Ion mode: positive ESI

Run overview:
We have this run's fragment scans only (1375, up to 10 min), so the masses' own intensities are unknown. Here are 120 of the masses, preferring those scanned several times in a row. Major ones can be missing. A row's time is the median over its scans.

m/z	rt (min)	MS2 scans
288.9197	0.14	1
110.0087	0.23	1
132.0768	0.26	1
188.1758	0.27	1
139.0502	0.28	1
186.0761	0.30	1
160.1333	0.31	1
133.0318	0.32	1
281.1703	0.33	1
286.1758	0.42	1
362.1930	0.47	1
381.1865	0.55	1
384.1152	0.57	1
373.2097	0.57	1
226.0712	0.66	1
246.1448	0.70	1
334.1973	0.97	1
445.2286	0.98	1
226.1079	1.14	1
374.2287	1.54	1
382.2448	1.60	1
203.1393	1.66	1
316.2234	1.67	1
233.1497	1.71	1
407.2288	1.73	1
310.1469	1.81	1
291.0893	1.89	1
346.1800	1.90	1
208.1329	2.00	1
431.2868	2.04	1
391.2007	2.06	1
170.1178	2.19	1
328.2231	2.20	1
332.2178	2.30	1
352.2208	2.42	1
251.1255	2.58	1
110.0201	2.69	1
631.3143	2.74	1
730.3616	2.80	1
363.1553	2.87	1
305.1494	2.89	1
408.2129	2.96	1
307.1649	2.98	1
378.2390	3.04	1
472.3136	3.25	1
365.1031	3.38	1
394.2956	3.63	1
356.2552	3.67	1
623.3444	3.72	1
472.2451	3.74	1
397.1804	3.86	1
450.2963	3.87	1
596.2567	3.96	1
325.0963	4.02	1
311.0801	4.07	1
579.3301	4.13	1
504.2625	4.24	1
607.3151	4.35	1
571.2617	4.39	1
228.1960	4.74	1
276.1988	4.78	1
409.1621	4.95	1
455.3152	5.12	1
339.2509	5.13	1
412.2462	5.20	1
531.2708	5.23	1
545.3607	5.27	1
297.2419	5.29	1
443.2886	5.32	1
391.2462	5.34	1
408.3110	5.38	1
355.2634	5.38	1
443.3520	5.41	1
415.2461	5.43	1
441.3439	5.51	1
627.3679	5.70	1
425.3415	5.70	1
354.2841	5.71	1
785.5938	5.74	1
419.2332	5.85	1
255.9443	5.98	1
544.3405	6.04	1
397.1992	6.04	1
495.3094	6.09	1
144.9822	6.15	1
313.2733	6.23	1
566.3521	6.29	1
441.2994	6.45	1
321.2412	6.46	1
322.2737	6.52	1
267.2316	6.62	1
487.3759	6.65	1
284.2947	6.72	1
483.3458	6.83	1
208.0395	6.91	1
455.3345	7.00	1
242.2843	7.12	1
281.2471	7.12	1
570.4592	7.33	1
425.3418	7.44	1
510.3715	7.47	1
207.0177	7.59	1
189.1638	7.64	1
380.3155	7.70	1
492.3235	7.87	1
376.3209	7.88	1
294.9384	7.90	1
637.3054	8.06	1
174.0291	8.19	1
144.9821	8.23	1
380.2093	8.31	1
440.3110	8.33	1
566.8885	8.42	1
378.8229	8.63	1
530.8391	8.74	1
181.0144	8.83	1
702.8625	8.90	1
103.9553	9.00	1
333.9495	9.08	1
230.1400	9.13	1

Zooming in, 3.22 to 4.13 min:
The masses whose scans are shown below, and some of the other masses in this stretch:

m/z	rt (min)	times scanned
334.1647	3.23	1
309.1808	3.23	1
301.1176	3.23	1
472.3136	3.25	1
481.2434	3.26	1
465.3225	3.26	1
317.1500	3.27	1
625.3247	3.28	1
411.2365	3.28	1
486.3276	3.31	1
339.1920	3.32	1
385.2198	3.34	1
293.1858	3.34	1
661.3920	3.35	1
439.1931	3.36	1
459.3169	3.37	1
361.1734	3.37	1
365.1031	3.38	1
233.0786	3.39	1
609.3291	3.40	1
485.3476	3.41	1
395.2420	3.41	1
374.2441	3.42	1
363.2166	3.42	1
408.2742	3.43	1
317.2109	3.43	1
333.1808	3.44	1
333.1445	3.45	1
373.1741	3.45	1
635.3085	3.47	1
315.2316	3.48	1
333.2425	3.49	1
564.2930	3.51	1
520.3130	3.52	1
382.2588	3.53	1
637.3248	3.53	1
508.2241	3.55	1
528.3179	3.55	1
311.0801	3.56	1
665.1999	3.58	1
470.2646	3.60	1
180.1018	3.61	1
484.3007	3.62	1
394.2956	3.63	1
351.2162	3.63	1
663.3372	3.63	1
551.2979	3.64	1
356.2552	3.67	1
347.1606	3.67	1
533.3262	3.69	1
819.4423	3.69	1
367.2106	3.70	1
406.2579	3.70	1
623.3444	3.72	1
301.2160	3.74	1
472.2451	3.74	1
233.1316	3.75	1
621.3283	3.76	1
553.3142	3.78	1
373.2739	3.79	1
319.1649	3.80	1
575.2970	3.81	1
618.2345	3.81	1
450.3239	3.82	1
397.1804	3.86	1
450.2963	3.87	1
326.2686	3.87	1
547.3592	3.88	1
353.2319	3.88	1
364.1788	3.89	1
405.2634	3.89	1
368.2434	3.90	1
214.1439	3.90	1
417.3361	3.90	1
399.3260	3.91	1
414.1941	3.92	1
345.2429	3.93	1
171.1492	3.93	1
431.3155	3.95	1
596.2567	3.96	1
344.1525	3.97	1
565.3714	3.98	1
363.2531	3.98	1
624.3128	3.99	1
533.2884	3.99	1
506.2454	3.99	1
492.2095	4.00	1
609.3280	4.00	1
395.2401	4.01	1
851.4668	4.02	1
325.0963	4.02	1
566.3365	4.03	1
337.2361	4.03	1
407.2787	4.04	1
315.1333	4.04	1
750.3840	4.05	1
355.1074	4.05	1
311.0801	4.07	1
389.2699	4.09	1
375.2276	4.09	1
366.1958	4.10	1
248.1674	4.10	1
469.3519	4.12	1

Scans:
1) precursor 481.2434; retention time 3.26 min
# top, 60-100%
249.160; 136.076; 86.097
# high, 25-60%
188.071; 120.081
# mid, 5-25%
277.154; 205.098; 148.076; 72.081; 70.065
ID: C26H33N4O5+; most likely C26H32N4O5 as [M+H]+. No structure assigned. Class: Polypeptides.
Chance of each structure for C26H32N4O5 [M+H]+: 0.49 CCC(C)C(NC(=O)C(N)Cc1ccc(O)cc1)C(=O)NC(Cc1c[nH]c2ccccc12)C(=O)O | 0.06 CC(C)CC(NC(=O)C(N)Cc1ccc(O)cc1)C(=O)NC(Cc1c[nH]c2ccccc12)C(=O)O | 0.45 none of these
Annotated peaks: m/z 70.065 C4H8N+ | m/z 72.081 C4H10N+ | m/z 86.097 C5H12N+ | m/z 120.081 C8H10N+ | m/z 136.076 C8H10NO+ | m/z 148.076 C9H10NO+ | m/z 188.071 C11H10NO2+ | m/z 205.098 C11H13N2O2+ | m/z 249.160 C14H21N2O2+

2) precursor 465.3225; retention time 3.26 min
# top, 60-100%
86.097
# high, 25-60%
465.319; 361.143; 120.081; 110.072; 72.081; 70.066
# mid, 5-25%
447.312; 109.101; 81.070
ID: Neutral losses: H2O to 447.312. By mass alone: 120.081 C8H10N+, 109.101 C8H13+, 86.097 C5H12N+, 81.070 C6H9+, 72.081 C4H10N+, 70.066 C4H8N+. Often a marker: 120.081 (phenylalanine immonium), 86.097 (leucine or isoleucine immonium), 70.066 (proline immonium); isomers are possible. Tentative formulas, best first: C28H41N4O2+, score 0.14. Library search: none.

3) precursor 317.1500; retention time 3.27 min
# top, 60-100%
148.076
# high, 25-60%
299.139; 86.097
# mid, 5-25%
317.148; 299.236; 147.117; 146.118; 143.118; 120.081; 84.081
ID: Best formula C17H20N2O4 as [M+H]+; not identified further.
Annotated peaks: m/z 84.081 C5H10N+ | m/z 86.097 C5H12N+ | m/z 120.081 C8H10N+ (C9H11NO4 lost) | m/z 143.118 C7H15N2O+ (C10H6O3 lost) | m/z 146.118 C7H16NO2+ (C10H5NO2 lost) | m/z 147.117 C11H15+ (C6H6N2O4 lost) | m/z 148.076 C9H10NO+ (C8H11NO3 lost) | m/z 299.139 C17H19N2O3+ (H2O lost) | m/z 317.148 C17H21N2O4+ precursor

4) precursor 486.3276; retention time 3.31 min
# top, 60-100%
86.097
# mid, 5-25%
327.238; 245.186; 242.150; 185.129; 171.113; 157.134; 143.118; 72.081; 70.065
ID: C23H44N5O6+; most likely C23H43N5O6 as [M+H]+. No structure assigned.
Annotated peaks: m/z 70.065 C4H8N+ | m/z 72.081 C4H10N+ | m/z 86.097 C5H12N+ | m/z 143.118 C7H15N2O+ | m/z 157.134 C8H17N2O+ | m/z 171.113 C8H15N2O2+ | m/z 185.129 C9H17N2O2+ | m/z 242.150 C11H20N3O3+ | m/z 245.186 C12H25N2O3+

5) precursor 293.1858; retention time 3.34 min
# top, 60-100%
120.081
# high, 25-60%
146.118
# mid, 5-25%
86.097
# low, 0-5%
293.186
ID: C16H25N2O3+; most likely C16H24N2O3 as [M+H]+. No structure assigned. Class: Carboxylic acids and derivatives.
Chance of each structure for C16H24N2O3 [M+H]+: 0.46 COC(=O)C(CC(C)C)NC(=O)C(N)Cc1ccccc1 | 0.07 COC(=O)C(Cc1ccccc1)NC(=O)C(N)CC(C)C | 0.03 CCC(C)C(NC(=O)C(N)Cc1ccccc1)C(=O)OC (in silico) | 0.44 none of these
Annotated peaks: m/z 86.097 C5H12N+ | m/z 120.081 C8H10N+ (C8H15NO3 lost) | m/z 146.118 C7H16NO2+ (C9H9NO lost) | m/z 293.186 C16H25N2O3+ precursor

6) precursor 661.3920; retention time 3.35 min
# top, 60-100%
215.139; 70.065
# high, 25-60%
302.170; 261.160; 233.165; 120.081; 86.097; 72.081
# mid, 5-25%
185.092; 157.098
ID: C33H53N6O8+; most likely C33H52N6O8 as [M+H]+. No structure assigned. Class: Polypeptides.
Chance of each structure for C33H52N6O8 [M+H]+: 0.14 CC(C)CC(NC(=O)C(N)Cc1ccccc1)C(=O)NC(C(=O)NC(CO)C(=O)N1CCCC1C(=O)NC(C(=O)O)C(C)C)C(C)C (in silico) | 0.86 none of these
Annotated peaks: m/z 70.065 C4H8N+ | m/z 72.081 C4H10N+ | m/z 86.097 C5H12N+ | m/z 120.081 C8H10N+ | m/z 157.098 C7H13N2O2+ | m/z 185.092 C8H13N2O3+ | m/z 215.139 C10H19N2O3+ | m/z 233.165 C14H21N2O+ | m/z 261.160 C15H21N2O2+

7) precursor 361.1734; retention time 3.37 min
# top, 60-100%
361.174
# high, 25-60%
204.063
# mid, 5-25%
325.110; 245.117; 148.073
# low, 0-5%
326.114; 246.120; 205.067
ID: Composition C17H26N2NaO5+; not identified further. This ion alone may not settle the call.
Annotated peaks: m/z 148.073 C7H11NNaO+ | m/z 204.063 C9H11NNaO3+ (C8H15NO2 lost) | m/z 245.117 C15H17O3+ | m/z 361.174 C17H26N2NaO5+ precursor

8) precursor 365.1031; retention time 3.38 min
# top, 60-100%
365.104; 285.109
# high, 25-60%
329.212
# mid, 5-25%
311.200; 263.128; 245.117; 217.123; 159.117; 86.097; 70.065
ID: By mass alone: 159.117 C12H15+, 86.097 C5H12N+, 70.065 C4H8N+. Often a marker: 86.097 (leucine or isoleucine immonium), 70.065 (proline immonium); isomers are possible. No confident formula. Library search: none.

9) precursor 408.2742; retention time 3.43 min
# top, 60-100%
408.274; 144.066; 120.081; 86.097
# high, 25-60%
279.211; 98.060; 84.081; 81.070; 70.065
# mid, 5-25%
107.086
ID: Composition C23H38NO5+; not identified further.
Annotated peaks: m/z 70.065 C4H8N+ | m/z 81.070 C6H9+ | m/z 84.081 C5H10N+ | m/z 86.097 C5H12N+ | m/z 98.060 C5H8NO+ | m/z 107.086 C8H11+ | m/z 120.081 C8H10N+ | m/z 144.066 C6H10NO3+ | m/z 279.211 C21H27+ | m/z 408.274 C23H38NO5+ precursor

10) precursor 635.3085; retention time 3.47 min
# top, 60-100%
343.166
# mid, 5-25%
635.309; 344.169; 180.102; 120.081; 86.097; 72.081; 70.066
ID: Tentative composition C34H43N4O8+. This scan alone may not settle the call.
Annotated peaks: m/z 70.066 C4H8N+ | m/z 72.081 C4H10N+ | m/z 86.097 C5H12N+ | m/z 120.081 C8H10N+ | m/z 180.102 C10H14NO2+ | m/z 343.166 C19H23N2O4+ | m/z 635.309 C34H43N4O8+ precursor

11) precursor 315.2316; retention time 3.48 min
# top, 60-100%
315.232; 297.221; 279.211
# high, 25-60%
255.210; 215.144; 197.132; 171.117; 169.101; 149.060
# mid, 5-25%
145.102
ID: Composition C21H31O2+; not identified further.
Annotated peaks: m/z 145.102 C11H13+ (C10H18O2 lost) | m/z 149.060 C9H9O2+ (C12H22 lost) | m/z 169.101 C13H13+ (C8H18O2 lost) | m/z 171.117 C13H15+ (C8H16O2 lost) | m/z 197.132 C15H17+ (C6H14O2 lost) | m/z 215.144 C15H19O+ (C6H12O lost) | m/z 255.210 C19H27+ (C2H4O2 lost) | m/z 279.211 C21H27+ (2 H2O lost) | m/z 297.221 C21H29O+ (H2O lost) | m/z 315.232 C21H31O2+ precursor

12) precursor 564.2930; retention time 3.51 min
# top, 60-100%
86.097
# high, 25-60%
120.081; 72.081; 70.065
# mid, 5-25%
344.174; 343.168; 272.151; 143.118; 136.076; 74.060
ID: By mass alone: 143.118 C7H15N2O+, 136.076 C8H10NO+, 120.081 C8H10N+, 86.097 C5H12N+, 74.060 C3H8NO+, 72.081 C4H10N+, 70.065 C4H8N+. Often a marker: 120.081 (phenylalanine immonium), 86.097 (leucine or isoleucine immonium), 70.065 (proline immonium); isomers are possible. No confident formula. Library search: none.

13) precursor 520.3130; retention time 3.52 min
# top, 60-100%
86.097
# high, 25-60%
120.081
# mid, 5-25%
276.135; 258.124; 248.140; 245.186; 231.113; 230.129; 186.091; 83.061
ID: C26H42N5O6+; most likely C26H41N5O6 as [M+H]+. No structure assigned. Class: Polypeptides.
Annotated peaks: m/z 83.061 C4H7N2+ | m/z 86.097 C5H12N+ | m/z 120.081 C8H10N+ | m/z 186.091 C12H12NO+ | m/z 230.129 C13H16N3O+ | m/z 231.113 C13H15N2O2+ | m/z 245.186 C12H25N2O3+ | m/z 248.140 C13H18N3O2+ | m/z 258.124 C14H16N3O2+ | m/z 276.135 C14H18N3O3+

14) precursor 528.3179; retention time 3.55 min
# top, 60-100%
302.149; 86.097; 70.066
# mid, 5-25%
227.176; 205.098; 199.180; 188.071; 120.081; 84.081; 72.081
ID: C28H42N5O5+; most likely C28H41N5O5 as [M+H]+. No structure assigned.
Chance of each structure for C28H41N5O5 [M+H]+: 0.07 CCC(C)C(NC(=O)C(N)CC(C)C)C(=O)N1CCCC1C(=O)NC(Cc1c[nH]c2ccccc12)C(=O)O (in silico) | 0.04 CCC(C)C(N)C(=O)NC(C(=O)N1CCCC1C(=O)NC(Cc1c[nH]c2ccccc12)C(=O)O)C(C)CC (in silico) | 0.89 none of these
Annotated peaks: m/z 70.066 C4H8N+ | m/z 72.081 C4H10N+ | m/z 84.081 C5H10N+ | m/z 86.097 C5H12N+ | m/z 120.081 C8H10N+ | m/z 188.071 C11H10NO2+ | m/z 199.180 C11H23N2O+ | m/z 205.098 C11H13N2O2+ | m/z 227.176 C12H23N2O2+ | m/z 302.149 C16H20N3O3+

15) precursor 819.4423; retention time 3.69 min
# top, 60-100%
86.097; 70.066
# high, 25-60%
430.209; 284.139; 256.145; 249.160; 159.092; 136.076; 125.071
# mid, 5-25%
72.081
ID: By mass alone: 159.092 C10H11N2+, 136.076 C8H10NO+, 125.071 C6H9N2O+, 86.097 C5H12N+, 72.081 C4H10N+, 70.066 C4H8N+. Often a marker: 159.092 (tryptophan immonium), 136.076 (tyrosine immonium), 86.097 (leucine or isoleucine immonium); isomers are possible. No confident formula. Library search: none.

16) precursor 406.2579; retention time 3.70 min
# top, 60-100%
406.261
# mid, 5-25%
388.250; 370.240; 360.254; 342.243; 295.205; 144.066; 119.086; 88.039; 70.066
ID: Composition C23H36NO5+; not identified further.
Annotated peaks: m/z 70.066 C4H8N+ | m/z 88.039 C3H6NO2+ | m/z 119.086 C9H11+ | m/z 144.066 C6H10NO3+ | m/z 295.205 C21H27O+ | m/z 342.243 C22H32NO2+ (CH2O2 + H2O lost) | m/z 360.254 C22H34NO3+ (CH2O2 lost) | m/z 370.240 C23H32NO3+ (2 H2O lost) | m/z 388.250 C23H34NO4+ (H2O lost) | m/z 406.261 C23H36NO5+ precursor

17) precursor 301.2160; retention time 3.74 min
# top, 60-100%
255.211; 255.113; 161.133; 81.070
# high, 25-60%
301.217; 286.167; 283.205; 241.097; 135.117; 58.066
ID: Composition C20H29O2+; not identified further.
Annotated peaks: m/z 81.070 C6H9+ | m/z 135.117 C10H15+ (C10H14O2 lost) | m/z 161.133 C12H17+ (C8H12O2 lost) | m/z 255.211 C19H27+ (CH2O2 lost) | m/z 283.205 C20H27O+ (H2O lost) | m/z 301.217 C20H29O2+ precursor

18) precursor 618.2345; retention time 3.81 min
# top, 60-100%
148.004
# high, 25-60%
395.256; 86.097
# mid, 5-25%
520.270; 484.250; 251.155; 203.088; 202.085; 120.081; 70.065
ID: C26H45NNaO10S2+; most likely C26H45NO10S2 as [M+Na]+. No structure assigned. Class: Steroids and steroid derivatives.
Chance of each structure for C26H45NO10S2 [M+Na]+: 0.10 CC(CCC(=O)NCCS(=O)(=O)O)C1CCC2C3C(OS(=O)(=O)O)CC4CC(O)CCC4(C)C3CC(O)C12C | 0.09 3-Sulfocholyltaurine, CC(CCC(=O)NCCS(=O)(=O)O)C1CCC2C3C(O)CC4CC(OS(=O)(=O)O)CCC4(C)C3CC(O)C12C | 0.06 CC(CCC(=O)NCCS(=O)(=O)O)C1CCC2C3C(OS(=O)(=O)O)C(O)C4CC(O)CCC4(C)C3CCC12C | 0.75 none of these
Annotated peaks: m/z 70.065 C4H8N+ | m/z 86.097 C5H12N+ | m/z 120.081 C8H10N+ | m/z 203.088 C11H16NaS+ | m/z 520.270 C26H43NNaO6S+ (H2O4S lost)

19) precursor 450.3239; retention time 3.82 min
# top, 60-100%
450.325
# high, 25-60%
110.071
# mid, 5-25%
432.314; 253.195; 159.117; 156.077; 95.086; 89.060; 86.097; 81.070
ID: Neutral losses: H2O to 432.314. By mass alone: 159.117 C12H15+, 156.077 C6H10N3O2+, 110.071 C5H8N3+, 95.086 C7H11+, 89.060 C4H9O2+, 86.097 C5H12N+, 81.070 C6H9+. Often a marker: 110.071 (histidine immonium), 89.060 (polyethylene glycol unit), 86.097 (leucine or isoleucine immonium); isomers are possible. Tentative formulas, best first: C25H45N3O2P+, score 0.11. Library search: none.

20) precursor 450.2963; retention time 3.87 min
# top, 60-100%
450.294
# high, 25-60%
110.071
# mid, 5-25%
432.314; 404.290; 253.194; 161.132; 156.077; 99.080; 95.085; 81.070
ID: Tentative composition C24H40N3O5+.
Annotated peaks: m/z 81.070 C6H9+ | m/z 95.085 C7H11+ | m/z 99.080 C6H11O+ | m/z 110.071 C5H8N3+ | m/z 156.077 C6H10N3O2+ | m/z 161.132 C12H17+ | m/z 253.194 C19H25+ (C5H15N3O5 lost) | m/z 404.290 C23H38N3O3+ (CH2O2 lost) | m/z 450.294 C24H40N3O5+ precursor

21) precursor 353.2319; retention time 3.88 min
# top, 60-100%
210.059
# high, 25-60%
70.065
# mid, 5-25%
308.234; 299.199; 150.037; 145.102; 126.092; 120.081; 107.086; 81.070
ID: By mass alone: 145.102 C11H13+, 126.092 C7H12NO+, 120.081 C8H10N+, 107.086 C8H11+, 81.070 C6H9+, 70.065 C4H8N+. Often a marker: 120.081 (phenylalanine immonium), 70.065 (proline immonium); isomers are possible. No confident formula. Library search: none.

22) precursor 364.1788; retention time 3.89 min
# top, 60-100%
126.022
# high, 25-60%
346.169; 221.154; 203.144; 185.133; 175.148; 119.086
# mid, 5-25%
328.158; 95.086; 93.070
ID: Tentatively the lipid FA 14:2;O2 amide of taurine (C16H29NO6S, [M+H]+).
Annotated peaks: m/z 93.070 C7H9+ | m/z 95.086 C7H11+ | m/z 119.086 C9H11+ | m/z 126.022 C2H8NO3S+ | m/z 175.148 C13H19+ | m/z 185.133 C14H17+ | m/z 203.144 C14H19O+ | m/z 221.154 C14H21O2+ | m/z 328.158 C16H26NO4S+ (2 H2O lost) | m/z 346.169 C16H28NO5S+ (H2O lost)

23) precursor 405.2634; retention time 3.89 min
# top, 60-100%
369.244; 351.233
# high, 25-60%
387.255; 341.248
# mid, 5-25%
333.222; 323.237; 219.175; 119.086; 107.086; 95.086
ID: Tentatively 3a-7,12-diketo-cholanic-acid, CC(CCC(=O)O)C1CCC2C3C(=O)CC4CC(O)CCC4(C)C3CC(=O)C12C or a related isomer (C24H36O5, [M+H]+). Class: Steroids and steroid derivatives.
Chance of each structure for C24H36O5 [M+H]+: 0.15 3a-7,12-diketo-cholanic-acid, CC(CCC(=O)O)C1CCC2C3C(=O)CC4CC(O)CCC4(C)C3CC(=O)C12C | 0.07 3alpha,11-Dihydroxy-12-oxo-5beta-chol-9(11)-en-24-oic Acid, CC(CCC(=O)O)C1CCC2C3CCC4CC(O)CCC4(C)C3=C(O)C(=O)C12C | 0.78 none of these
Annotated peaks: m/z 95.086 C7H11+ | m/z 107.086 C8H11+ | m/z 119.086 C9H11+ | m/z 219.175 C15H23O+ (C9H14O4 lost) | m/z 323.237 C23H31O+ | m/z 333.222 C24H29O+ | m/z 341.248 C23H33O2+ (CH2O2 + H2O lost) | m/z 351.233 C24H31O2+ (3 H2O lost) | m/z 369.244 C24H33O3+ (2 H2O lost) | m/z 387.255 C24H35O4+ (H2O lost)

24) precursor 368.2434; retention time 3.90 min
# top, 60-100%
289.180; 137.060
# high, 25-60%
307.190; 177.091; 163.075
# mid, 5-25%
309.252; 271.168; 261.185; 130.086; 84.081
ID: Tentative composition C20H34NO5+. This ion alone may not settle the call.
Annotated peaks: m/z 84.081 C5H10N+ | m/z 130.086 C6H12NO2+ | m/z 137.060 C8H9O2+ | m/z 163.075 C10H11O2+ | m/z 177.091 C11H13O2+ (C9H21NO3 lost) | m/z 261.185 C17H25O2+ (C3H9NO3 lost) | m/z 271.168 C18H23O2+ | m/z 289.180 C18H25O3+ | m/z 307.190 C18H27O4+ (C2H7NO lost)

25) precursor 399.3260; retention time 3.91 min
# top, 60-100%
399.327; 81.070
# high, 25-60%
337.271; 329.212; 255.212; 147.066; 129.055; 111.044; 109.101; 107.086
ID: By mass alone: 109.101 C8H13+, 107.086 C8H11+, 81.070 C6H9+. No confident formula. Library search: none.

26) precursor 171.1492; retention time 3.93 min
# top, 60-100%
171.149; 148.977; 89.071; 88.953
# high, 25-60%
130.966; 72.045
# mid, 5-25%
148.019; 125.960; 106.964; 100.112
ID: C9H19N2O+; most likely C9H18N2O as [M+H]+. No structure assigned. Much of the strong signal is not assigned to this ion.

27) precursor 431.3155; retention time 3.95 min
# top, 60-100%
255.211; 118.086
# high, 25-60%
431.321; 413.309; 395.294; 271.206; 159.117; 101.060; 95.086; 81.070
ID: Neutral losses: 2 H2O to 395.294. By mass alone: 159.117 C12H15+, 118.086 C5H12NO2+, 101.060 C5H9O2+, 95.086 C7H11+, 81.070 C6H9+. No confident formula. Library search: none.

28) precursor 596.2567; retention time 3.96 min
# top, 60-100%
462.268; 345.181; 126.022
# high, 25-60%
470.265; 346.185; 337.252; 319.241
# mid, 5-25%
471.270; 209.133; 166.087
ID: Tentatively 3-Sulfocholyltaurine, CC(CCC(=O)NCCS(=O)(=O)O)C1CCC2C3C(O)CC4CC(OS(=O)(=O)O)CCC4(C)C3CC(O)C12C or a related isomer (C26H45NO10S2, [M+H]+). Class: Steroids and steroid derivatives.
Chance of each structure for C26H45NO10S2 [M+H]+: 0.14 3-Sulfocholyltaurine, CC(CCC(=O)NCCS(=O)(=O)O)C1CCC2C3C(O)CC4CC(OS(=O)(=O)O)CCC4(C)C3CC(O)C12C | 0.06 CC(CCC(=O)NCCS(=O)(=O)O)C1CCC2C3C(OS(=O)(=O)O)CC4CC(O)CCC4(C)C3CC(O)C12C | 0.03 CC(CCC(=O)NCCS(=O)(=O)O)C1CCC2C3C(OS(=O)(=O)O)C(O)C4CC(O)CCC4(C)C3CCC12C | 0.77 none of these
Annotated peaks: m/z 126.022 C2H8NO3S+ | m/z 166.087 C9H12NO2+ | m/z 209.133 C16H17+ | m/z 319.241 C24H31+ | m/z 337.252 C24H33O+ | m/z 462.268 C22H40NO9+ (C4H6OS2 lost)

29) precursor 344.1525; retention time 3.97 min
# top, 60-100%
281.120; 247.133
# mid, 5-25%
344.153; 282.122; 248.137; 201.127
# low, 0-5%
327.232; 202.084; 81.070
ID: Tentative composition C16H26NO5S+. This scan alone may not settle the call.
Annotated peaks: m/z 81.070 C6H9+ | m/z 201.127 C14H17O+ | m/z 247.133 C15H19O3+ | m/z 281.120 C15H21O3S+ (CH5NO2 lost) | m/z 344.153 C16H26NO5S+ precursor

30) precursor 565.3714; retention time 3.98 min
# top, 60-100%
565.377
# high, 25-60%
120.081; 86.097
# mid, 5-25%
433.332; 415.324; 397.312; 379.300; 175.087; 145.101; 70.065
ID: By mass alone: 145.101 C11H13+, 120.081 C8H10N+, 86.097 C5H12N+, 70.065 C4H8N+. Often a marker: 120.081 (phenylalanine immonium), 86.097 (leucine or isoleucine immonium), 70.065 (proline immonium); isomers are possible. No confident formula. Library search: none.

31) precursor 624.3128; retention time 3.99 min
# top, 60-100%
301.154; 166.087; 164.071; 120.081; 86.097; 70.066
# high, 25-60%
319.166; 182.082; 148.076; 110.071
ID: By mass alone: 120.081 C8H10N+, 110.071 C5H8N3+, 86.097 C5H12N+, 70.066 C4H8N+. Often a marker: 120.081 (phenylalanine immonium), 110.071 (histidine immonium), 86.097 (leucine or isoleucine immonium); isomers are possible. Tentative formulas, best first: C30H46N3O11+, score 0.15. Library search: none.

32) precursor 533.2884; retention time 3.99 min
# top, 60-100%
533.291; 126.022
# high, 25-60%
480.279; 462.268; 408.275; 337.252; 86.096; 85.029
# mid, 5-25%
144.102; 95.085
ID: By mass alone: 144.102 C7H14NO2+, 95.085 C7H11+, 86.096 C5H12N+, 85.029 C4H5O2+. Often a marker: 86.096 (leucine or isoleucine immonium); isomers are possible. No confident formula. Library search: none.

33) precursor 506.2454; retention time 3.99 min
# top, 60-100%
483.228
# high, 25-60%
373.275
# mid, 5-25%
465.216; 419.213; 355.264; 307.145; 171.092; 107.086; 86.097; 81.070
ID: By mass alone: 171.092 C11H11N2+, 107.086 C8H11+, 86.097 C5H12N+, 81.070 C6H9+. No confident formula. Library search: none.

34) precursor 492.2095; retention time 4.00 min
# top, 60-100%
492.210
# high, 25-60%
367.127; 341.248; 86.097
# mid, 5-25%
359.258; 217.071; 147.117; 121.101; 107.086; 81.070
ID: By mass alone: 147.117 C11H15+, 121.101 C9H13+, 107.086 C8H11+, 86.097 C5H12N+, 81.070 C6H9+. Often a marker: 86.097 (leucine or isoleucine immonium); isomers are possible. No confident formula. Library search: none.

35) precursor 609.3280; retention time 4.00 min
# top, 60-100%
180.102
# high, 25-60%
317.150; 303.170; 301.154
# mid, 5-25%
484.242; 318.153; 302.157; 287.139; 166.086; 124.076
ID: C33H45N4O7+; most likely C33H44N4O7 as [M+H]+. No structure assigned. Class: Tetrapyrroles and derivatives.
Annotated peaks: m/z 124.076 C7H10NO+ | m/z 166.086 C9H12NO2+ | m/z 180.102 C10H14NO2+ | m/z 287.139 C16H19N2O3+ | m/z 301.154 C17H21N2O3+ | m/z 303.170 C17H23N2O3+ | m/z 317.150 C17H21N2O4+

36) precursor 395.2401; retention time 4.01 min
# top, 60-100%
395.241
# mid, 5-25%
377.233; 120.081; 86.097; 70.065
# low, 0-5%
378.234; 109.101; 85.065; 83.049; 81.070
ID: By mass alone: 120.081 C8H10N+, 109.101 C8H13+, 86.097 C5H12N+, 85.065 C5H9O+, 83.049 C5H7O+, 81.070 C6H9+, 70.065 C4H8N+. Often a marker: 120.081 (phenylalanine immonium), 86.097 (leucine or isoleucine immonium), 70.065 (proline immonium); isomers are possible. No confident formula. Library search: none.

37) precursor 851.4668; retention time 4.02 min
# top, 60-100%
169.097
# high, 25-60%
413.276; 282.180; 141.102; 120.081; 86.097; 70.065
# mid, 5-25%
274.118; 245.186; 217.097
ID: Composition C43H63N8O10+; not identified further.
Annotated peaks: m/z 70.065 C4H8N+ | m/z 86.097 C5H12N+ | m/z 120.081 C8H10N+ | m/z 141.102 C7H13N2O+ | m/z 169.097 C8H13N2O2+ | m/z 217.097 C12H13N2O2+ | m/z 245.186 C12H25N2O3+ | m/z 274.118 C14H16N3O3+

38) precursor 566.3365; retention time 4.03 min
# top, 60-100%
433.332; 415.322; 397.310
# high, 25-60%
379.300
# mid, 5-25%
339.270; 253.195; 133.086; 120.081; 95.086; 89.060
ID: Tentative composition C27H52NO9S+.

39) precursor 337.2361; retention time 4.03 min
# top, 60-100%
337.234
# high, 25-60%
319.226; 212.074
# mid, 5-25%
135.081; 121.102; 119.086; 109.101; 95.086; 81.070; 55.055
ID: Neutral losses: H2O to 319.226. By mass alone: 135.081 C9H11O+, 121.102 C9H13+, 119.086 C9H11+, 109.101 C8H13+, 95.086 C7H11+, 81.070 C6H9+, 55.055 C4H7+. No confident formula. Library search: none.

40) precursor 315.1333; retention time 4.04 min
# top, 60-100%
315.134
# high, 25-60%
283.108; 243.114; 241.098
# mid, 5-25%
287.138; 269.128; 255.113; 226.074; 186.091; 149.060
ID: Reads as metal adduct ion.

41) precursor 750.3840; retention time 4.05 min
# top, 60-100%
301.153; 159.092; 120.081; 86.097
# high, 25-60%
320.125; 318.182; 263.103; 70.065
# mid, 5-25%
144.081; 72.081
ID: C38H52N7O9+; most likely C38H51N7O9 as [M+H]+. No structure assigned. Class: Polypeptides.
Annotated peaks: m/z 70.065 C4H8N+ | m/z 72.081 C4H10N+ | m/z 86.097 C5H12N+ | m/z 120.081 C8H10N+ | m/z 144.081 C10H10N+ | m/z 159.092 C10H11N2+ | m/z 263.103 C13H15N2O4+ | m/z 318.182 C17H24N3O3+

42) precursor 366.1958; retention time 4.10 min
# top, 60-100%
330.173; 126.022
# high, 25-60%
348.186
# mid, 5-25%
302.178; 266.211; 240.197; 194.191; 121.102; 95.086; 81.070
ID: C16H32NO6S+; most likely C16H31NO6S as [M+H]+. No structure assigned. Class: Fatty Acyls.
Chance of each structure for C16H31NO6S [M+H]+: 0.18 O=C(O)CCCCCCCCCCCCC(=O)NCCS(=O)(=O)O (in silico) | 0.82 none of these
Annotated peaks: m/z 81.070 C6H9+ | m/z 95.086 C7H11+ | m/z 121.102 C9H13+ | m/z 126.022 C2H8NO3S+ | m/z 194.191 C13H24N+ (C3H8O6S lost) | m/z 240.197 C14H26NO2+ (C2H6O4S lost) | m/z 266.211 C16H28NO2+ | m/z 302.178 C15H28NO3S+ (CH2O2 + H2O lost) | m/z 330.173 C16H28NO4S+ (2 H2O lost) | m/z 348.186 C16H30NO5S+ (H2O lost)

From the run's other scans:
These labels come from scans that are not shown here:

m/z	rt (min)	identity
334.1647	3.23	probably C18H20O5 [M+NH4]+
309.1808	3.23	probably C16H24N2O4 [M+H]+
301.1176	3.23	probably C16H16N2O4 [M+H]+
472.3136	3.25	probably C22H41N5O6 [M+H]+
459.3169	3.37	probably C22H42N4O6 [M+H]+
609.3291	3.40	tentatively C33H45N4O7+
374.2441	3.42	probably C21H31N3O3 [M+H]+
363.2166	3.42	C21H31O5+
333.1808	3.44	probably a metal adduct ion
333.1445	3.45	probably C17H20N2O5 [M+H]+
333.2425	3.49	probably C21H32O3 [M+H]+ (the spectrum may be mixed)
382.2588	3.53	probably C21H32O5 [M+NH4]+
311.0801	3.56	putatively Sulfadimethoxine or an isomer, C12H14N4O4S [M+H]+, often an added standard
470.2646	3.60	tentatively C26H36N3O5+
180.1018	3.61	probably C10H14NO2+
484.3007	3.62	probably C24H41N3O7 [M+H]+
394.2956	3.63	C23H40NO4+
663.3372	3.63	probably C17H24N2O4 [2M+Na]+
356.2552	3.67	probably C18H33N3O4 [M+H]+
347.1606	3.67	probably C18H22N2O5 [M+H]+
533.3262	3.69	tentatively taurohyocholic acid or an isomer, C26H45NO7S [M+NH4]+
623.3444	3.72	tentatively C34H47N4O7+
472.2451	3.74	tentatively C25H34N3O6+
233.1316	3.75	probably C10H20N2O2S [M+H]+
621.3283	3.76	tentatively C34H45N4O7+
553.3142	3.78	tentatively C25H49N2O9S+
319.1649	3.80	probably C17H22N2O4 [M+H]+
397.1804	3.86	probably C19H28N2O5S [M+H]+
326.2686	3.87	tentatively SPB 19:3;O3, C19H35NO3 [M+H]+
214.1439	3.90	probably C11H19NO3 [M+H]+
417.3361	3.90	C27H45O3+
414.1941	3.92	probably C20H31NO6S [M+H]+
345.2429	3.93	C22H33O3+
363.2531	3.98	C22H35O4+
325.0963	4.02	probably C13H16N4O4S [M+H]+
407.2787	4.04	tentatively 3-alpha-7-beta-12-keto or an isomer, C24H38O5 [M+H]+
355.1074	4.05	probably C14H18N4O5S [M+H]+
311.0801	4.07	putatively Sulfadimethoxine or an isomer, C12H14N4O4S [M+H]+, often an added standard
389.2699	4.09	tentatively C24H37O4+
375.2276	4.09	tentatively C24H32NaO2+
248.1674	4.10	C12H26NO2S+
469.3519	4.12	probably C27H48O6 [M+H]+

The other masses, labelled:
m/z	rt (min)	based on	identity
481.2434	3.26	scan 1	probably C26H32N4O5 [M+H]+
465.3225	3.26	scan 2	not assigned
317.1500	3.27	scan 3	probably C17H20N2O4 [M+H]+
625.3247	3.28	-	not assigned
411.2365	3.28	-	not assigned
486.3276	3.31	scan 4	probably C23H43N5O6 [M+H]+
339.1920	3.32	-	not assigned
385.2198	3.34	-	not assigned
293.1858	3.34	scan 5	probably C16H24N2O3 [M+H]+
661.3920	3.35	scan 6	probably C33H52N6O8 [M+H]+
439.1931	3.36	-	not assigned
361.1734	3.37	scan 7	probably C17H26N2NaO5+
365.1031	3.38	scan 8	not assigned
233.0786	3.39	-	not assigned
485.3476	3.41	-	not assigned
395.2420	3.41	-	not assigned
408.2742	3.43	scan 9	C23H38NO5+
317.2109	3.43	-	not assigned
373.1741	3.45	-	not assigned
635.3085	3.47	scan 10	tentatively C34H43N4O8+
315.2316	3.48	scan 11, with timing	probably [M+H-H2O]+ of the molecule that gives 333.2425 (C21H32O3)
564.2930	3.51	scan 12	not assigned
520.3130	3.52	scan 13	probably C26H41N5O6 [M+H]+
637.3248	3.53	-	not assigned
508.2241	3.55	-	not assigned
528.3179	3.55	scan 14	probably C28H41N5O5 [M+H]+
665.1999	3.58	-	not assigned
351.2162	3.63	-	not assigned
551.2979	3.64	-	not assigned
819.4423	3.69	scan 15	not assigned
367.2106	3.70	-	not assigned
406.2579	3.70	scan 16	C23H36NO5+
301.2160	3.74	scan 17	C20H29O2+
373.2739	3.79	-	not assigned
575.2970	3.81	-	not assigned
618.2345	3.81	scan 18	probably C26H45NO10S2 [M+Na]+
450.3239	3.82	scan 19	not assigned
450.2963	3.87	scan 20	tentatively C24H40N3O5+
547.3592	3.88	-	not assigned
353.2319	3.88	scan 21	not assigned
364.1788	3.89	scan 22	tentatively FA 14:2;O2 amide of taurine, C16H29NO6S [M+H]+
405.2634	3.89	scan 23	tentatively 3a-7,12-diketo-cholanic-acid or an isomer, C24H36O5 [M+H]+
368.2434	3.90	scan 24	tentatively C20H34NO5+
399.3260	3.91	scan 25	not assigned
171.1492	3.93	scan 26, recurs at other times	probably C9H18N2O [M+H]+ (the spectrum may be mixed) (perhaps background, or a peak's tail)
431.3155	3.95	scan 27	not assigned
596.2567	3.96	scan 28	tentatively 3-Sulfocholyltaurine or an isomer, C26H45NO10S2 [M+H]+
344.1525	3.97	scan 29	tentatively C16H26NO5S+
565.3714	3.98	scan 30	not assigned
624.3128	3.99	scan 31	not assigned
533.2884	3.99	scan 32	not assigned
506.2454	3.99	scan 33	not assigned
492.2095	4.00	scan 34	not assigned
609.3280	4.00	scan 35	probably C33H44N4O7 [M+H]+
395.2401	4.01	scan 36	not assigned
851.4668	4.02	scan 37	C43H63N8O10+
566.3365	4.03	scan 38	tentatively C27H52NO9S+
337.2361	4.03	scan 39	not assigned
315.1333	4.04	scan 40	probably a metal adduct ion
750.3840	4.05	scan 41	probably C38H51N7O9 [M+H]+
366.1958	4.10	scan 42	probably C16H31NO6S [M+H]+

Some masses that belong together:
- At 3.49 min, 2 masses probably come from one molecule, C21H32O3: 333.2425 [M+H]+ and 315.2316 [M+H-H2O]+.